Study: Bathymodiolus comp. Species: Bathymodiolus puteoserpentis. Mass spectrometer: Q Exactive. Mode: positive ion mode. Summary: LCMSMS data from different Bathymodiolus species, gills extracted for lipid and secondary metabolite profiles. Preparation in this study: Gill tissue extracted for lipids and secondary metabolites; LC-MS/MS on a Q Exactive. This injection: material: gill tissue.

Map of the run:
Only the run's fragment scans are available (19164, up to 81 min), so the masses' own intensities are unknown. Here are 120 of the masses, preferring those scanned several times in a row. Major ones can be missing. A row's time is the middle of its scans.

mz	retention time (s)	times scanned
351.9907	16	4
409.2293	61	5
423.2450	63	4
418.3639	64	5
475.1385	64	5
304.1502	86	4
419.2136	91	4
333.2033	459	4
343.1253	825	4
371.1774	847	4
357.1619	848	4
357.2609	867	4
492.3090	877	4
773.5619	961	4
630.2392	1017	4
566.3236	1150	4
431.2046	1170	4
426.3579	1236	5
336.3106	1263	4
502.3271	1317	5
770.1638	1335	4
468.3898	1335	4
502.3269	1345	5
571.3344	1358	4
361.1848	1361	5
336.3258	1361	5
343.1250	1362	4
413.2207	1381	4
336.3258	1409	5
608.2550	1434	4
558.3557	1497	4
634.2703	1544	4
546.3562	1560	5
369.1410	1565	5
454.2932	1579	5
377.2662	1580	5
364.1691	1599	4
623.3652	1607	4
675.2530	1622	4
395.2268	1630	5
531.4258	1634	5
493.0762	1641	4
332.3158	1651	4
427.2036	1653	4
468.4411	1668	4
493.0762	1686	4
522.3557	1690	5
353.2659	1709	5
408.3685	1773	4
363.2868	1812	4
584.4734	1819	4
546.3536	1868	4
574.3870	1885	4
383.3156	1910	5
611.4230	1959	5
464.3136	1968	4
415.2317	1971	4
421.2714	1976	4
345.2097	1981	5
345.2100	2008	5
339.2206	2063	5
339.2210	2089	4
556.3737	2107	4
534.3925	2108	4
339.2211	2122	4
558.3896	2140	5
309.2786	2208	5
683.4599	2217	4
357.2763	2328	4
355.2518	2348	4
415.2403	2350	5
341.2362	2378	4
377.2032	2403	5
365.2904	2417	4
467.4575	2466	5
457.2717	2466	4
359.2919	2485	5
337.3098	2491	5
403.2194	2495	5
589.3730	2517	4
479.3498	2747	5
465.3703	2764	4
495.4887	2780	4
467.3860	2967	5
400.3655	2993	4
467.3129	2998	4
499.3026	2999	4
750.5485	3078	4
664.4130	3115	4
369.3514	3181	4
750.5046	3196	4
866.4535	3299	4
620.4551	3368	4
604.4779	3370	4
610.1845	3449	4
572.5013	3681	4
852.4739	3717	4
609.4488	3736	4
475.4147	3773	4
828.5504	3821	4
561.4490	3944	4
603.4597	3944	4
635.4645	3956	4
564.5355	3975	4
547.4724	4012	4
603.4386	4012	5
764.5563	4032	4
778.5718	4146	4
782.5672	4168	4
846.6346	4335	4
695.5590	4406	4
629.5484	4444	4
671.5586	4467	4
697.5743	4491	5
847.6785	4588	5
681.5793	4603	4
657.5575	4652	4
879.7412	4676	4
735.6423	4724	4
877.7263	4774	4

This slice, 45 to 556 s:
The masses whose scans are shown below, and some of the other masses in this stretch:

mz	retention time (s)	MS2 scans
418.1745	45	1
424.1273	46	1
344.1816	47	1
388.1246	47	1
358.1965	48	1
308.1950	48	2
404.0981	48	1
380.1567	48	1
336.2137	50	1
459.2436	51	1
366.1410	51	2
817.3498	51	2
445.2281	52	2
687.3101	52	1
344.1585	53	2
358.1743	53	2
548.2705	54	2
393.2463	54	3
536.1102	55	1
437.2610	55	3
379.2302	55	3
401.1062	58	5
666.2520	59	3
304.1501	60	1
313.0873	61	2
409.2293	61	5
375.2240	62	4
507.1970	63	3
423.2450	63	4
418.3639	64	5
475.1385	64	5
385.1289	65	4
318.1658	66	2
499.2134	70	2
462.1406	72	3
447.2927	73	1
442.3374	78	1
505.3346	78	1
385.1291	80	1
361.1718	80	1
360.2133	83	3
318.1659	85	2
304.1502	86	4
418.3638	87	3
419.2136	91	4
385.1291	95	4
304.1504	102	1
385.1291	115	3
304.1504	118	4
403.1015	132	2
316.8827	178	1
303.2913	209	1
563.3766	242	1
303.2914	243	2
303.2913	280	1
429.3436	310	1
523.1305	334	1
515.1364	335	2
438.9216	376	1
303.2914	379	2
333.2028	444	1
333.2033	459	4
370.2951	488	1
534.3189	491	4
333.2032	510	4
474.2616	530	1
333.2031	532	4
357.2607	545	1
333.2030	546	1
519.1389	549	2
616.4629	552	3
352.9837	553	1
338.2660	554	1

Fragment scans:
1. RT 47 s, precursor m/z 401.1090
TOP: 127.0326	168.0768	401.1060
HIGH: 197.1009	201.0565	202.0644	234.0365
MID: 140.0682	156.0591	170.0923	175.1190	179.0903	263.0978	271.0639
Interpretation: By mass alone: 170.0923 C7H12N3O2+, 168.0768 C7H10N3O2+. No confident formula. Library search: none.

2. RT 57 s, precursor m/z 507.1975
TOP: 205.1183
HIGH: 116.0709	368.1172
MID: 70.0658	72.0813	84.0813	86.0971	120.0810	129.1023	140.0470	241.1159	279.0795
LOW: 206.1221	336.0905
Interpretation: By mass alone: 120.0810 C8H10N+, 116.0709 C5H10NO2+, 86.0971 C5H12N+, 84.0813 C5H10N+, 72.0813 C4H10N+, 70.0658 C4H8N+. Commonly read as 70.0658 (proline immonium), though other structures fit. No confident formula. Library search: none.

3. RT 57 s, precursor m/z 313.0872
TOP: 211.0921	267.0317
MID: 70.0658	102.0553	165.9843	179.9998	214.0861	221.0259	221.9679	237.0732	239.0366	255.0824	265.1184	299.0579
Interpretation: By mass alone: 102.0553 C4H8NO2+, 70.0658 C4H8N+. No confident formula. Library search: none.

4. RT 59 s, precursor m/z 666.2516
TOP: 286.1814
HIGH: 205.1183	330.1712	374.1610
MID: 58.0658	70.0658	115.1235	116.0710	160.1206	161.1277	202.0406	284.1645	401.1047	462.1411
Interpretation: By mass alone: 116.0710 C5H10NO2+, 115.1235 C6H15N2+, 70.0658 C4H8N+, 58.0658 C3H8N+. No confident formula. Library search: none.

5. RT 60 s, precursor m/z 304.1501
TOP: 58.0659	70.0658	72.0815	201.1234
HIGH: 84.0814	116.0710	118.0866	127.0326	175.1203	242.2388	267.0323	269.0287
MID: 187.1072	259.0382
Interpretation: C12H22N3O6+; most likely C12H21N3O6 as [M+H]+. No structure assigned. Estimated probability 0.80.
Peaks: 201.1234 C9H17N2O3+; 118.0866 C5H12NO2+; 116.0710 C5H10NO2+; 84.0814 C5H10N+; 72.0815 C4H10N+; 70.0658 C4H8N+; 58.0659 C3H8N+

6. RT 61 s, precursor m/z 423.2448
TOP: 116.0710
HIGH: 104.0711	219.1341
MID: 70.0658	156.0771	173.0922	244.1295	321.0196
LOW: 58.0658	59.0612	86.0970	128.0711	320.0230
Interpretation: By mass alone: 173.0922 C7H13N2O3+, 156.0771 C6H10N3O2+, 116.0710 C5H10NO2+, 104.0711 C4H10NO2+, 70.0658 C4H8N+. Commonly read as 70.0658 (proline immonium), though other structures fit. Candidate ion formulas, none certain: C17H35N4O8+, score 0.30. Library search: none.

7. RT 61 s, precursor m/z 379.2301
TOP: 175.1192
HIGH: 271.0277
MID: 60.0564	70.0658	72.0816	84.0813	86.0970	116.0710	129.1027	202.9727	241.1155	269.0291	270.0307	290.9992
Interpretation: By mass alone: 129.1027 C6H13N2O+, 116.0710 C5H10NO2+, 86.0970 C5H12N+, 84.0813 C5H10N+, 72.0816 C4H10N+, 70.0658 C4H8N+. Commonly read as 70.0658 (proline immonium), though other structures fit. No confident formula. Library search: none.

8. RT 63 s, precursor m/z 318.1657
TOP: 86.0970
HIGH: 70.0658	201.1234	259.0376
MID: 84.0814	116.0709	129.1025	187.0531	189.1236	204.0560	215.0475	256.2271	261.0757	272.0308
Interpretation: C13H24N3O6+; most likely C13H23N3O6 as [M+H]+. No structure assigned. Estimated probability 0.93.
Peaks: 201.1234 C9H17N2O3+; 189.1236 C8H17N2O3+; 129.1025 C6H13N2O+; 116.0709 C5H10NO2+; 86.0970 C5H12N+; 84.0814 C5H10N+; 70.0658 C4H8N+

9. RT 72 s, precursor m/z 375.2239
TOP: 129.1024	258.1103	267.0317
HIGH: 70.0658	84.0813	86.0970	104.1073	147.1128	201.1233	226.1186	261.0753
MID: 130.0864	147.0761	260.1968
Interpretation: C16H31N4O6+; most likely C16H30N4O6 as [M+H]+. No structure assigned. Estimated probability 0.98.
Peaks: 260.1968 C12H26N3O3+; 226.1186 C10H16N3O3+; 201.1233 C9H17N2O3+; 147.1128 C6H15N2O2+; 147.0761 C5H11N2O3+; 130.0864 C6H12NO2+; 129.1024 C6H13N2O+; 104.1073 C5H14NO+; 86.0970 C5H12N+; 84.0813 C5H10N+; 70.0658 C4H8N+

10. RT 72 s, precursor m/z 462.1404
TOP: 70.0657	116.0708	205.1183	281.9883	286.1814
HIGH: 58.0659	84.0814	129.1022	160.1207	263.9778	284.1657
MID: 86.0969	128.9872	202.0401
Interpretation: By mass alone: 116.0708 C5H10NO2+, 86.0969 C5H12N+, 84.0814 C5H10N+, 70.0657 C4H8N+, 58.0659 C3H8N+. Commonly read as 86.0969 (leucine or isoleucine immonium), 84.0814 (lysine or pipecolate immonium), 70.0657 (proline immonium), though other structures fit. No confident formula. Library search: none.

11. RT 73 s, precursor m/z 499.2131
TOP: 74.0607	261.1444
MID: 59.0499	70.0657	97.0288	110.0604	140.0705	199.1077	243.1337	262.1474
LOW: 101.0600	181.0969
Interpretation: By mass alone: 110.0604 C6H8NO+, 97.0288 C5H5O2+, 74.0607 C3H8NO+, 70.0657 C4H8N+, 59.0499 C3H7O+. No confident formula. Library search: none.

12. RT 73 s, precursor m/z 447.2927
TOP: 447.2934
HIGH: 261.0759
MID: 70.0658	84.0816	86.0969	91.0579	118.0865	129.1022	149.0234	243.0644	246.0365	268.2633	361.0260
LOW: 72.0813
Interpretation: By mass alone: 118.0865 C5H12NO2+, 86.0969 C5H12N+, 84.0816 C5H10N+, 72.0813 C4H10N+, 70.0658 C4H8N+. Commonly read as 86.0969 (leucine or isoleucine immonium), 84.0816 (lysine or pipecolate immonium), 70.0658 (proline immonium), though other structures fit. No confident formula. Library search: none.

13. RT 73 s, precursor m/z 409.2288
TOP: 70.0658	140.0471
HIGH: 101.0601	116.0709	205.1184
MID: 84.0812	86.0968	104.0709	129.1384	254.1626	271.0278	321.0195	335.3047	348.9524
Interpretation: By mass alone: 116.0709 C5H10NO2+, 104.0709 C4H10NO2+, 101.0601 C5H9O2+, 86.0968 C5H12N+, 84.0812 C5H10N+, 70.0658 C4H8N+. Commonly read as 70.0658 (proline immonium), though other structures fit. No confident formula. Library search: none.

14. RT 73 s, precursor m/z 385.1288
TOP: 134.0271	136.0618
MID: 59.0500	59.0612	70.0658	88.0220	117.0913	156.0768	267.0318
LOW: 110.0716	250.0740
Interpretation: Formula C14H20N6O5S, ion [M+H]+. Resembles S-adenosylhomocysteine (Nc1ncnc2c1ncn2C1OC(CSCCC(N)C(=O)O)C(O)C1O) but not peak for peak; possibly an isomer.
Peaks: 134.0271 C4H8NO2S+; 88.0220 C3H6NS+

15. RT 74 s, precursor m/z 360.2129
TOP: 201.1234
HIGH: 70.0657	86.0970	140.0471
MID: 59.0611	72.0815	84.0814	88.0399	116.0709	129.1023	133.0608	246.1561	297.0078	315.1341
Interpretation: [M+H]+ of C16H29N3O6; a weak lead is Leu-Asp-Ile, CCC(C)C(NC(=O)C(CC(=O)O)NC(=O)C(N)CC(C)C)C(=O)O or something close to it. Estimated probability 0.50.
Peaks: 201.1234 C9H17N2O3+; 140.0471 C7H8O3+•; 133.0608 C4H9N2O3+; 129.1023 C6H13N2O+; 116.0709 C5H10NO2+; 88.0399 C3H6NO2+; 86.0970 C5H12N+; 84.0814 C5H10N+; 72.0815 C4H10N+; 70.0657 C4H8N+; 59.0611 C2H7N2+

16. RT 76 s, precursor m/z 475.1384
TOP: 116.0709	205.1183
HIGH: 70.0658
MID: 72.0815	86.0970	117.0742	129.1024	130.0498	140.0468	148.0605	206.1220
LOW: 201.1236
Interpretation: Candidate ion formulas, none certain: C19H27N2O10S+, score 0.68. The first would be C19H26N2O10S as [M+H]+. Assuming C19H27N2O10S+: assigned ions: 205.1183 C8H17N2O4+, 201.1236 C9H17N2O3+, 148.0605 C5H10NO4+, 130.0498 C5H8NO3+, 129.1024 C6H13N2O+, 116.0709 C5H10NO2+, 86.0970 C5H12N+, 72.0815 C4H10N+, 70.0658 C4H8N+. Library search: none.

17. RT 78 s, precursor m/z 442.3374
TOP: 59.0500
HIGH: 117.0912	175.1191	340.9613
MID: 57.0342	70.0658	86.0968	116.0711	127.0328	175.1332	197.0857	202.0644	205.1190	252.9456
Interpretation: Ion formula C21H48NO8+; adduct and structure open. Estimated probability 0.96.
Peaks: 175.1332 C9H19O3+; 117.0912 C6H13O2+; 59.0500 C3H7O+; 57.0342 C3H5O+

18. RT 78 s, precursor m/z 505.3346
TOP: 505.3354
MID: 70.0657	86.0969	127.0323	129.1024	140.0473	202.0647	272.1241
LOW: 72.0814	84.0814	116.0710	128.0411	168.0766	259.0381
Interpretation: By mass alone: 129.1024 C6H13N2O+, 116.0710 C5H10NO2+, 86.0969 C5H12N+, 84.0814 C5H10N+, 72.0814 C4H10N+, 70.0657 C4H8N+. Commonly read as 86.0969 (leucine or isoleucine immonium), 84.0814 (lysine or pipecolate immonium), 70.0657 (proline immonium), though other structures fit. No confident formula. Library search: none.

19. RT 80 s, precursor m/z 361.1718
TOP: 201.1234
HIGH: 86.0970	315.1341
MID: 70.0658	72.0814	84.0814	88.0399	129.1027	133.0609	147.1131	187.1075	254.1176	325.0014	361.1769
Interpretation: Best ion formula, uncertain: C14H25N4O7+. Estimated probability 0.58.
Peaks: 361.1769 C14H25N4O7+ (precursor); 201.1234 C9H17N2O3+; 187.1075 C8H15N2O3+; 147.1131 C6H15N2O2+; 133.0609 C4H9N2O3+; 129.1027 C6H13N2O+; 88.0399 C3H6NO2+; 86.0970 C5H12N+; 84.0814 C5H10N+; 72.0814 C4H10N+; 70.0658 C4H8N+
Chance of each structure for C14H24N4O7 [M+H]+: Leu-Asp-Asn, CC(C)CC(N)C(=O)NC(CC(=O)O)C(=O)NC(CC(N)=O)C(=O)O: 0.14; Ile-Asp-Asn, CCC(C)C(N)C(=O)NC(CC(=O)O)C(=O)NC(CC(N)=O)C(=O)O: 0.05; Val-Glu-Asn, CC(C)C(N)C(=O)NC(CCC(=O)O)C(=O)NC(CC(N)=O)C(=O)O: 0.05; other: 0.76

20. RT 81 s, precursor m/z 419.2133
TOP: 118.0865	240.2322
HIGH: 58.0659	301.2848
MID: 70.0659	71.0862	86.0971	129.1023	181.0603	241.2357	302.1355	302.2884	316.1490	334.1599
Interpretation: By mass alone: 129.1023 C6H13N2O+, 118.0865 C5H12NO2+, 86.0971 C5H12N+, 71.0862 C5H11+, 70.0659 C4H8N+, 58.0659 C3H8N+. Candidate ion formulas, none certain: C17H31N4O8+, score 0.11. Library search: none.

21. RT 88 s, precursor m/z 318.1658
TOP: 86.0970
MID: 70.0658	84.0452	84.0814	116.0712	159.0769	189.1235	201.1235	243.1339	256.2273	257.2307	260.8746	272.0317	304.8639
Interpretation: C13H24N3O6+; most likely C13H23N3O6 as [M+H]+. No structure assigned. Estimated probability 0.97.
Peaks: 243.1339 C11H19N2O4+ (C2H5NO2 lost); 201.1235 C9H17N2O3+; 189.1235 C8H17N2O3+; 159.0769 C6H11N2O3+; 116.0712 C5H10NO2+; 86.0970 C5H12N+; 84.0814 C5H10N+; 84.0452 C4H6NO+; 70.0658 C4H8N+

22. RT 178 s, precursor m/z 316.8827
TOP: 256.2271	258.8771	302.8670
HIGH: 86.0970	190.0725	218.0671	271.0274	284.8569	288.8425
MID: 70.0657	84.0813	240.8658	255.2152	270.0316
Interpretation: Likely inorganic or metal-containing ion. Estimated probability 0.80.

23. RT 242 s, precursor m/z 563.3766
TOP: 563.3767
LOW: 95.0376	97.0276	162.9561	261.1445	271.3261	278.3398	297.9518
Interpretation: Ion formula C27H56NaO10+; adduct and structure open. Another ion of the same compound would help confirm this.

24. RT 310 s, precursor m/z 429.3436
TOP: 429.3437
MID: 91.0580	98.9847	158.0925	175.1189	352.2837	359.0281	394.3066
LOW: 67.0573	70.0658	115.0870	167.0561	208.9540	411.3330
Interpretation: C22H45N4O4+; most likely C22H44N4O4 as [M+H]+. No structure assigned. Estimated probability 0.98.
Peaks: 429.3437 C22H45N4O4+ (precursor); 411.3330 C22H43N4O3+ (H2O lost); 394.3066 C22H40N3O3+ (H2O + NH3 lost); 352.2837 C19H36N4O2+•; 175.1189 C6H15N4O2+; 167.0561 C6H7N4O2+; 158.0925 C6H12N3O2+; 115.0870 C5H11N2O+; 70.0658 C4H8N+

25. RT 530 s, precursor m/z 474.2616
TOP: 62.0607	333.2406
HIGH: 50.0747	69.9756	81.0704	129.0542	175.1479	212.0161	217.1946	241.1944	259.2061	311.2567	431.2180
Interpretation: Best ion formula, uncertain: C23H41NO7P+. This scan alone may not settle the call.

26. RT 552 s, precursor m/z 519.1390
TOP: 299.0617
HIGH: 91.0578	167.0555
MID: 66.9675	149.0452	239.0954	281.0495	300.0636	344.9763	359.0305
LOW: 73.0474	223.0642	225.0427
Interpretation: Likely siloxane background ion. Estimated probability 0.95.

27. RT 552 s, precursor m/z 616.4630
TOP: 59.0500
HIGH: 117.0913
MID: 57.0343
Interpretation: Tentatively PPG (10), CC(O)COC(C)COC(C)COC(C)COC(C)COC(C)COC(C)COC(C)COC(C)COC(C)CO (C30H62O11, [M+NH4]+). Estimated probability 0.58.
Peaks: 117.0913 C6H13O2+; 59.0500 C3H7O+; 57.0343 C3H5O+
Chance of each structure for C30H62O11 [M+NH4]+: PPG (10), CC(O)COC(C)COC(C)COC(C)COC(C)COC(C)COC(C)COC(C)COC(C)COC(C)CO: 0.58; CC(O)COC(C)COC(C)COC(C)COC(C)COCC(C)OCC(C)OCC(C)OCC(C)OCC(C)O: 0.06; other: 0.36

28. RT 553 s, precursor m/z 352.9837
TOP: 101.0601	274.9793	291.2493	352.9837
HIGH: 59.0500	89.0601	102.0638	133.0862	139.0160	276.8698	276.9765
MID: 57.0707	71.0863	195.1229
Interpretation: By mass alone: 133.0862 C6H13O3+, 101.0601 C5H9O2+, 89.0601 C4H9O2+, 71.0863 C5H11+, 57.0707 C4H9+. Commonly read as 133.0862 (polyethylene glycol unit), 89.0601 (polyethylene glycol unit), though other structures fit. No confident formula. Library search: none.

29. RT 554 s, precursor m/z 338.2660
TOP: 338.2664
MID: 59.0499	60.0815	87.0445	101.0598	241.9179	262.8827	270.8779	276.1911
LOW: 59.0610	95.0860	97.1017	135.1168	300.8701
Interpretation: By mass alone: 135.1168 C10H15+, 101.0598 C5H9O2+, 97.1017 C7H13+, 95.0860 C7H11+, 87.0445 C4H7O2+, 60.0815 C3H10N+, 59.0610 C2H7N2+, 59.0499 C3H7O+. No confident formula. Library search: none.

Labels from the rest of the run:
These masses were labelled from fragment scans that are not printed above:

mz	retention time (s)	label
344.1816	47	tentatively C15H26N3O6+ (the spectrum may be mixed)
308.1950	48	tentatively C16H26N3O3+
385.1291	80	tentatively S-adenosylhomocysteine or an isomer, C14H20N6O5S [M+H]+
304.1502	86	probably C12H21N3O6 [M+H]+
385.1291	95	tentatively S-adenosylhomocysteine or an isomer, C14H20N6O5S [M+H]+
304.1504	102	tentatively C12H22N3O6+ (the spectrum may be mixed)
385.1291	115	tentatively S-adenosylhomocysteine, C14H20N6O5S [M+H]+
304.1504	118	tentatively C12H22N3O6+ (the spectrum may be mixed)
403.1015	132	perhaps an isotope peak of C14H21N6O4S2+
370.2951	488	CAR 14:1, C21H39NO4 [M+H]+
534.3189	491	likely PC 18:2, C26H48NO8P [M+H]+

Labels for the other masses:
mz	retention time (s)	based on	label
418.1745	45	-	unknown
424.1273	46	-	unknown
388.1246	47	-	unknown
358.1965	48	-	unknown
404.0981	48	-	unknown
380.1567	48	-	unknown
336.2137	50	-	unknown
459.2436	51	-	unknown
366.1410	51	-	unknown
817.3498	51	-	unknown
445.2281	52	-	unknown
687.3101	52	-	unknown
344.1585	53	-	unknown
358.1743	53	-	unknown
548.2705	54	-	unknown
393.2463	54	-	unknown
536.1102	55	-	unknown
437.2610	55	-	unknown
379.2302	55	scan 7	unknown
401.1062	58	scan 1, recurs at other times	unknown (perhaps background, or a peak's tail)
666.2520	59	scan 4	unknown
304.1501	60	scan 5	probably C12H21N3O6 [M+H]+
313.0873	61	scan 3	unknown
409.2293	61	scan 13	unknown
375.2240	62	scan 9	probably C16H30N4O6 [M+H]+
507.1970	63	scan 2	unknown
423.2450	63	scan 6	unknown
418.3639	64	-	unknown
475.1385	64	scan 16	unknown
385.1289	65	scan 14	tentatively S-adenosylhomocysteine or an isomer, C14H20N6O5S [M+H]+
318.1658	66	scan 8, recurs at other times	probably C13H23N3O6 [M+H]+ (perhaps background, or a peak's tail)
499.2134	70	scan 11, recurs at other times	unknown (perhaps background, or a peak's tail)
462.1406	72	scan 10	unknown
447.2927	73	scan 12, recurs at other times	unknown (perhaps background, or a peak's tail)
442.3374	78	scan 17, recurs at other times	C21H48NO8+ (perhaps background, or a peak's tail)
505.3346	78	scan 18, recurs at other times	unknown (perhaps background, or a peak's tail)
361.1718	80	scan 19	tentatively C14H25N4O7+
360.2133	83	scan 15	tentatively Leu-Asp-Ile or an isomer, C16H29N3O6 [M+H]+
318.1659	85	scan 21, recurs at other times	probably C13H23N3O6 [M+H]+ (perhaps background, or a peak's tail)
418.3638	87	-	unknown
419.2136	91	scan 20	unknown
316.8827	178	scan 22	probably an inorganic or metal-containing ion
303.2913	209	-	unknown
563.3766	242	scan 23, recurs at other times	probably C27H56NaO10+ (perhaps background, or a peak's tail)
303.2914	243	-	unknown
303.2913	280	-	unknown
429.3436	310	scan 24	probably C22H44N4O4 [M+H]+
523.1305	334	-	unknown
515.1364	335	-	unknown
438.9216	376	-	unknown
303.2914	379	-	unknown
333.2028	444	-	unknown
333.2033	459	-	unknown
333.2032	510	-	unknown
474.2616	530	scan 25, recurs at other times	tentatively C23H41NO7P+ (perhaps background, or a peak's tail)
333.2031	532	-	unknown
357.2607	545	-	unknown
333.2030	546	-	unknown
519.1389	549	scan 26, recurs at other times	probably a siloxane background ion (perhaps background, or a peak's tail)
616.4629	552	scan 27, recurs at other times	tentatively PPG (10), C30H62O11 [M+NH4]+, usually a lab contaminant (perhaps background, or a peak's tail)
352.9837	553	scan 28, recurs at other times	unknown (perhaps background, or a peak's tail)
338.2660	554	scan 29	unknown